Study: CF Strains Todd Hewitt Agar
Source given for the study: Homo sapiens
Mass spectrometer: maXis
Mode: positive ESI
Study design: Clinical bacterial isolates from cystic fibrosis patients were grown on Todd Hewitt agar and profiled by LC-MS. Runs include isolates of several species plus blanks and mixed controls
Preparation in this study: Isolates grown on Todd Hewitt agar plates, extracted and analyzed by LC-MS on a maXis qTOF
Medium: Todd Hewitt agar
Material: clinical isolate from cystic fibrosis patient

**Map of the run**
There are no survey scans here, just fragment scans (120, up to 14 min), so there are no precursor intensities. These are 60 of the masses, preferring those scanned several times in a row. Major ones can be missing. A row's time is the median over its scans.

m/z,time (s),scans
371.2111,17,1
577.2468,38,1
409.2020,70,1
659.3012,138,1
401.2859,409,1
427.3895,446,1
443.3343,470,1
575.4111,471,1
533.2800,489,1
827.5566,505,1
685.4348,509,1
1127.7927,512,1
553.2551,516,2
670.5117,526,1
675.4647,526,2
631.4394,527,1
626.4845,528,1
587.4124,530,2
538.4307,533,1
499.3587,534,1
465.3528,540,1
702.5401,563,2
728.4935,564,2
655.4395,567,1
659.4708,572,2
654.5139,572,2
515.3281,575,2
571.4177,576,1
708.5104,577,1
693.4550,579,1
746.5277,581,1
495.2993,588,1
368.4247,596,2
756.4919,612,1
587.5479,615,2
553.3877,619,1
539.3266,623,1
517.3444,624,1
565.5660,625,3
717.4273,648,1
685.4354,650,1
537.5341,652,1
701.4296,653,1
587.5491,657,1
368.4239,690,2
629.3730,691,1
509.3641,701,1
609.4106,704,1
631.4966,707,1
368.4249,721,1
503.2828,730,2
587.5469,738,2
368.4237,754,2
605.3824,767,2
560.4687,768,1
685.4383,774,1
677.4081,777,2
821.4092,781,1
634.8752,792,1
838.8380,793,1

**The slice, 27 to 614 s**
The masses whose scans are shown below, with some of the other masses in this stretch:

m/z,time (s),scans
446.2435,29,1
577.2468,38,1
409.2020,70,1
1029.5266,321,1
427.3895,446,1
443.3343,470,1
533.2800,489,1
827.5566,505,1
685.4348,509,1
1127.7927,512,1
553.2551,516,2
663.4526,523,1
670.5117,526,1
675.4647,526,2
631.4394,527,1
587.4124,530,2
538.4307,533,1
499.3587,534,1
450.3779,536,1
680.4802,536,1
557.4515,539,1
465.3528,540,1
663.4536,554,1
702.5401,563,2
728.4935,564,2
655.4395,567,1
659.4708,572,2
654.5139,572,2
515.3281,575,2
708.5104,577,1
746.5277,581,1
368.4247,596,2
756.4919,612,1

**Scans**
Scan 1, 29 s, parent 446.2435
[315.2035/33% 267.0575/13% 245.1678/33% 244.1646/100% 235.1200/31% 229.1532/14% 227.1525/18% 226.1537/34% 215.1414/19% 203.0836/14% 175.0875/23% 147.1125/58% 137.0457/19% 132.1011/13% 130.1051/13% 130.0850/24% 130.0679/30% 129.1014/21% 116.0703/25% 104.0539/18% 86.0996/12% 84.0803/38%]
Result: Likely formula C19H35N5O5S ([M+H]+, ion C19H36N5O5S+). This scan alone may not settle the call. Estimated probability 0.91.
Structure candidates for C19H35N5O5S [M+H]+, most likely first:
CSCCC(N)C(=O)NC(C)C(=O)N1CCCC1C(=O)NC(CCCCN)C(=O)O (in silico) 19%
none of these 81%
Peaks:
84.0803: C5H10N+
116.0703: C5H10NO2+
129.1014: C6H13N2O+
130.0679: C6H12NS+
130.0850: C6H12NO2+
132.1011: C6H14NO2+
137.0457: C5H5N4O+
147.1125: C6H15N2O2+
215.1414: C15H19O+
226.1537: C11H20N3O2+
227.1525: C15H19N2+
229.1532: C11H21N2O3+
244.1646: C11H22N3O3+
315.2035: C14H27N4O4+ loss of C5H9NOS

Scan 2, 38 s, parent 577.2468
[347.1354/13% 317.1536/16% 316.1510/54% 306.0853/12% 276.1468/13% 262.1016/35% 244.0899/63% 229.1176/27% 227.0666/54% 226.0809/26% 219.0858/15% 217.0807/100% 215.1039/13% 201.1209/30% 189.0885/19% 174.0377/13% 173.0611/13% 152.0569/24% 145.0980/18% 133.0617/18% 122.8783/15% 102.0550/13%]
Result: Likely formula C22H36N6O12 ([M+H]+, ion C22H37N6O12+). Estimated probability 0.88.
Peaks:
102.0550: C4H8NO2+
133.0617: C4H9N2O3+
145.0980: C6H13N2O2+
152.0569: C5H6N5O+
189.0885: C8H9N6+
215.1039: C10H11N6+
226.0809: C9H12N3O4+
262.1016: C9H16N3O6+
306.0853: C17H12N3O3+

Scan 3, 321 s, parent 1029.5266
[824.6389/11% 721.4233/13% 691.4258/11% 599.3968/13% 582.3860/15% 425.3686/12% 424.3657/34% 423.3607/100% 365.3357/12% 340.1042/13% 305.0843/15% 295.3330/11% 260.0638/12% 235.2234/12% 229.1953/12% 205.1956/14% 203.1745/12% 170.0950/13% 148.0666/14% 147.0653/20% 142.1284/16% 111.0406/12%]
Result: [M+H]+ of C51H80O21; probably Pisumsaponin I, CC1OC(OC2C(OC3C(OC4CCC5(C)C(CCC6(C)C5CC=C5C7CC(C)(C)CC(OC(=O)CC(=O)O)C7(C)CCC56C)C4(C)CO)OC(C(=O)O)C(O)C3O)OC(CO)C(O)C2O)C(O)C(O)C1O or a near isomer. Estimated probability 0.75.
Structure candidates for C51H80O21 [M+H]+, most likely first:
Pisumsaponin I, CC1OC(OC2C(OC3C(OC4CCC5(C)C(CCC6(C)C5CC=C5C7CC(C)(C)CC(OC(=O)CC(=O)O)C7(C)CCC56C)C4(C)CO)OC(C(=O)O)C(O)C3O)OC(CO)C(O)C2O)C(O)C(O)C1O 32%
3-(4'O-Malonyl)Rha(1-2)Gal(1-2)GluA-Soyasaponenol B( NMR), CC1OC(OC2C(OC3C(OC4CCC5(C)C(CCC6(C)C5CC=C5C7CC(C)(C)CC(O)C7(C)CCC56C)C4(C)CO)OC(C(=O)O)C(O)C3O)OC(CO)C(O)C2O)C(O)C(O)C1OC(=O)CC(=O)O 23%
none of these 45%
Peaks:
147.0653: C6H11O4+
205.1956: C15H25+
229.1953: C17H25+
295.3330: C21H43+
305.0843: C12H17O9+
423.3607: C30H47O+
691.4258: C35H63O13+
721.4233: C32H65O17+

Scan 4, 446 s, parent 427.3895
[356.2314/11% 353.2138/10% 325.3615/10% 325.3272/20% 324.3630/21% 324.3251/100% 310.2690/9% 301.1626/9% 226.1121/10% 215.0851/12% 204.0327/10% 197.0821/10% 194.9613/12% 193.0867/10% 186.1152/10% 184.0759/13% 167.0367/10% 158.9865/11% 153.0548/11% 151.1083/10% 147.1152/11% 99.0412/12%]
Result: Likely formula C25H50N2O3 ([M+H]+, ion C25H51N2O3+). This scan alone may not settle the call. Estimated probability 0.84.
Structure candidates for C25H50N2O3 [M+H]+, most likely first:
carboxymethyl-dimethyl-[3-(octadecanoylamino)propyl]azanium, CCCCCCCCCCCCCCCCCC(=O)NCCC[N+](C)(C)CC(=O)[O-] 31%
CC(C)CCCCCCCCCCCCCCC(=O)NCCC[N+](C)(C)CC(=O)[O-] 5%
none of these 64%
Peaks:
147.1152: C11H15+
151.1083: C5H15N2O3+
153.0548: C8H9O3+
324.3251: C21H42NO+ loss of C4H9NO2
324.3630: C22H46N+ loss of C3H5NO3

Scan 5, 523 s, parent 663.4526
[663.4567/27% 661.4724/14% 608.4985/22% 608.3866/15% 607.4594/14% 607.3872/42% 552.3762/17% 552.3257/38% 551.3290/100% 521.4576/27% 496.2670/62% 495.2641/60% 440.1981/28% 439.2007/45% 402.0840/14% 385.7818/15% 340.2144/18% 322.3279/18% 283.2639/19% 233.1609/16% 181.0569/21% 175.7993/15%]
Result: Tentatively Tris(2,4-di-tert-butylphenyl)phosphate, CC(C)(C)c1ccc(OP(=O)(Oc2ccc(C(C)(C)C)cc2C(C)(C)C)Oc2ccc(C(C)(C)C)cc2C(C)(C)C)c(C(C)(C)C)c1 or a related isomer (C42H63O4P, [M+H]+).

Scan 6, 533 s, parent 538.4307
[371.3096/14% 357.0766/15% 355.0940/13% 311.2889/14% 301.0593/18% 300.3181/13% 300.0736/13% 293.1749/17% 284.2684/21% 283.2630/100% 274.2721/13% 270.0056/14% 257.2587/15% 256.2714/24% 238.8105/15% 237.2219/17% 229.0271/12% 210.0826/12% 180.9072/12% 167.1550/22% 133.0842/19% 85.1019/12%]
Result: Low-mass fragments fit 167.1550 C10H19N2+, 85.1019 C6H13+. Formula: undetermined. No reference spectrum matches.

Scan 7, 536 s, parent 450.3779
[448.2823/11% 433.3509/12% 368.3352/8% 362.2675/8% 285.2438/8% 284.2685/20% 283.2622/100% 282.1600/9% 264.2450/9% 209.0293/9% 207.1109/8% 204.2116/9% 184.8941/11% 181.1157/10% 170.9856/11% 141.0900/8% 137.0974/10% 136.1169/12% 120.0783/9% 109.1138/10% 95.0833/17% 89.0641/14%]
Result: Ion formula probably C24H52NO6+. Some main peaks are unassigned, so the spectrum may be mixed.

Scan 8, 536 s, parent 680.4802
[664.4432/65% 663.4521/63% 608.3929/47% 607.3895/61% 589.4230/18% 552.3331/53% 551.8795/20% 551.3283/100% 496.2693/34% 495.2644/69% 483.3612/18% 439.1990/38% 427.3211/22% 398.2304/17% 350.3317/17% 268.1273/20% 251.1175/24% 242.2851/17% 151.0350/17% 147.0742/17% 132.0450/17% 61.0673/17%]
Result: Ion formula probably C42H67NO4P+. Estimated probability 0.58.
Peaks:
242.2851: C16H36N+
439.1990: C26H32O4P+
495.2644: C30H40O4P+ loss of C12H27N
551.3283: C34H48O4P+ loss of C8H19N
607.3895: C38H56O4P+ loss of C4H11N
663.4521: C42H64O4P+ loss of NH3
664.4432: C41H63NO4P+ loss of CH4

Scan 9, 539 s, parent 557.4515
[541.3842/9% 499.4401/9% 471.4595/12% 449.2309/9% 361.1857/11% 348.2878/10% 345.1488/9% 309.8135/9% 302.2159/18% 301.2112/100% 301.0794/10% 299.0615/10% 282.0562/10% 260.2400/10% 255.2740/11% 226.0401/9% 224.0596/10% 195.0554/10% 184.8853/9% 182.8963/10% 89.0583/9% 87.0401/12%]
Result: Ion formula probably C31H61N2O6+. This scan alone may not settle the call. Estimated probability 0.78.
Peaks:
301.2112: C15H29N2O4+

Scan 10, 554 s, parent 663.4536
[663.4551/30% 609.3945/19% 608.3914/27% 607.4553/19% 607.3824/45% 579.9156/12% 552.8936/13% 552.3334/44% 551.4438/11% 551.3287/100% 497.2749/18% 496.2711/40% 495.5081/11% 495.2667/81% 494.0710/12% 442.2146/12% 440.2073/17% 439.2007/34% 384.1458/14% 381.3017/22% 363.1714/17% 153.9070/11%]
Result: [M+H]+ of C42H63O4P; best candidate, uncertain: Tris(2,4-di-tert-butylphenyl)phosphate, CC(C)(C)c1ccc(OP(=O)(Oc2ccc(C(C)(C)C)cc2C(C)(C)C)Oc2ccc(C(C)(C)C)cc2C(C)(C)C)c(C(C)(C)C)c1. Estimated probability 0.52.
Structure candidates for C42H63O4P [M+H]+, most likely first:
Tris(2,4-di-tert-butylphenyl)phosphate, CC(C)(C)c1ccc(OP(=O)(Oc2ccc(C(C)(C)C)cc2C(C)(C)C)Oc2ccc(C(C)(C)C)cc2C(C)(C)C)c(C(C)(C)C)c1 52%
tris(3,5-ditert-butylphenyl) phosphate, CC(C)(C)c1cc(OP(=O)(Oc2cc(C(C)(C)C)cc(C(C)(C)C)c2)Oc2cc(C(C)(C)C)cc(C(C)(C)C)c2)cc(C(C)(C)C)c1 5%
tris(2,5-ditert-butylphenyl) phosphate, CC(C)(C)c1ccc(C(C)(C)C)c(OP(=O)(Oc2cc(C(C)(C)C)ccc2C(C)(C)C)Oc2cc(C(C)(C)C)ccc2C(C)(C)C)c1 4%
tris(3,4-ditert-butylphenyl) phosphate, CC(C)(C)c1ccc(OP(=O)(Oc2ccc(C(C)(C)C)c(C(C)(C)C)c2)Oc2ccc(C(C)(C)C)c(C(C)(C)C)c2)cc1C(C)(C)C 4%
CC(C)(C)c1ccc(OP(Oc2ccc(C(C)(C)C)cc2C(C)(C)C)Oc2ccc(C(C)(C)C)c(O)c2C(C)(C)C)c(C(C)(C)C)c1 (in silico) 3%
none of these 32%
Peaks:
439.2007: C26H32O4P+
495.2667: C30H40O4P+ loss of C12H24
551.3287: C34H48O4P+ loss of C8H16
663.4551: C42H64O4P+ (precursor)

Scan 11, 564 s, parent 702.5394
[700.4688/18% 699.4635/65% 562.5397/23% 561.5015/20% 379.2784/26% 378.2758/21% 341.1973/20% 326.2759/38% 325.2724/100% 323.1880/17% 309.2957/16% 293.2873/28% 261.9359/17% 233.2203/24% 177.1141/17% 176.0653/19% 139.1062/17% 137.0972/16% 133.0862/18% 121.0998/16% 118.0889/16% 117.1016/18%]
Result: Low-mass fragments fit 117.1016 C5H13N2O+. Formula: undetermined. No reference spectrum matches.

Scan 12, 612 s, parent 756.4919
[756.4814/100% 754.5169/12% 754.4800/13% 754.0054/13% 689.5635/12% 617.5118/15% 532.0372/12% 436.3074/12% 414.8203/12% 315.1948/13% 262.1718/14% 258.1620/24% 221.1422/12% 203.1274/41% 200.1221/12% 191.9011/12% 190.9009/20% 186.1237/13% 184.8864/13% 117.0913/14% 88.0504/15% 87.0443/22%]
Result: Low-mass fragments fit 87.0443 C4H7O2+. Ranked ion formulas (unconfirmed): C37H74NO12S+, score 0.10. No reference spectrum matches.

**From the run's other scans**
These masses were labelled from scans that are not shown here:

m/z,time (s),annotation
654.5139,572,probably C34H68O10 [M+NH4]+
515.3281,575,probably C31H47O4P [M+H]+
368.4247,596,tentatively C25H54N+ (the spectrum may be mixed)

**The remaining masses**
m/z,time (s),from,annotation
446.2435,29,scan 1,probably C19H35N5O5S [M+H]+
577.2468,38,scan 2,probably C22H36N6O12 [M+H]+
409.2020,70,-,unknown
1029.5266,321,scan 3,"likely Pisumsaponin I or an isomer, C51H80O21 [M+H]+"
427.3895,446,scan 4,probably C25H50N2O3 [M+H]+
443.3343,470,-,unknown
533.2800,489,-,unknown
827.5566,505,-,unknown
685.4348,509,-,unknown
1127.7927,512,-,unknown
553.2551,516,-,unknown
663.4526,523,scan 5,"tentatively Tris(2,4-di-tert-butylphenyl)phosphate or an isomer, C42H63O4P [M+H]+, usually a lab contaminant"
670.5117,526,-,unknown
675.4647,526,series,"likely a PEG-type polymer or detergent, in a series with steps of C2H4O"
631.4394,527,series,"likely a PEG-type polymer or detergent, in a series with steps of C2H4O"
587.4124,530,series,"likely a PEG-type polymer or detergent, in a series with steps of C2H4O"
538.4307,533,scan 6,unknown
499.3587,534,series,"likely a PEG-type polymer or detergent, in a series with steps of C2H4O"
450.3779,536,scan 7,tentatively C24H52NO6+ (the spectrum may be mixed)
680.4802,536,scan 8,tentatively C42H67NO4P+
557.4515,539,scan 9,tentatively C31H61N2O6+
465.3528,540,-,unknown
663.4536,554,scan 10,"tentatively Tris(2,4-di-tert-butylphenyl)phosphate, C42H63O4P [M+H]+, usually a lab contaminant"
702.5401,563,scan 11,unknown
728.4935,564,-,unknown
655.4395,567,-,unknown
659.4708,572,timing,probably [M+Na]+ of the molecule that gives 654.5139 (C34H68O10)
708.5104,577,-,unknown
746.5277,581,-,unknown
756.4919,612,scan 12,unknown

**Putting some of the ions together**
- At 572 s, 2 masses probably come from one molecule, C34H68O10: 654.5139 [M+NH4]+ and 659.4708 [M+Na]+.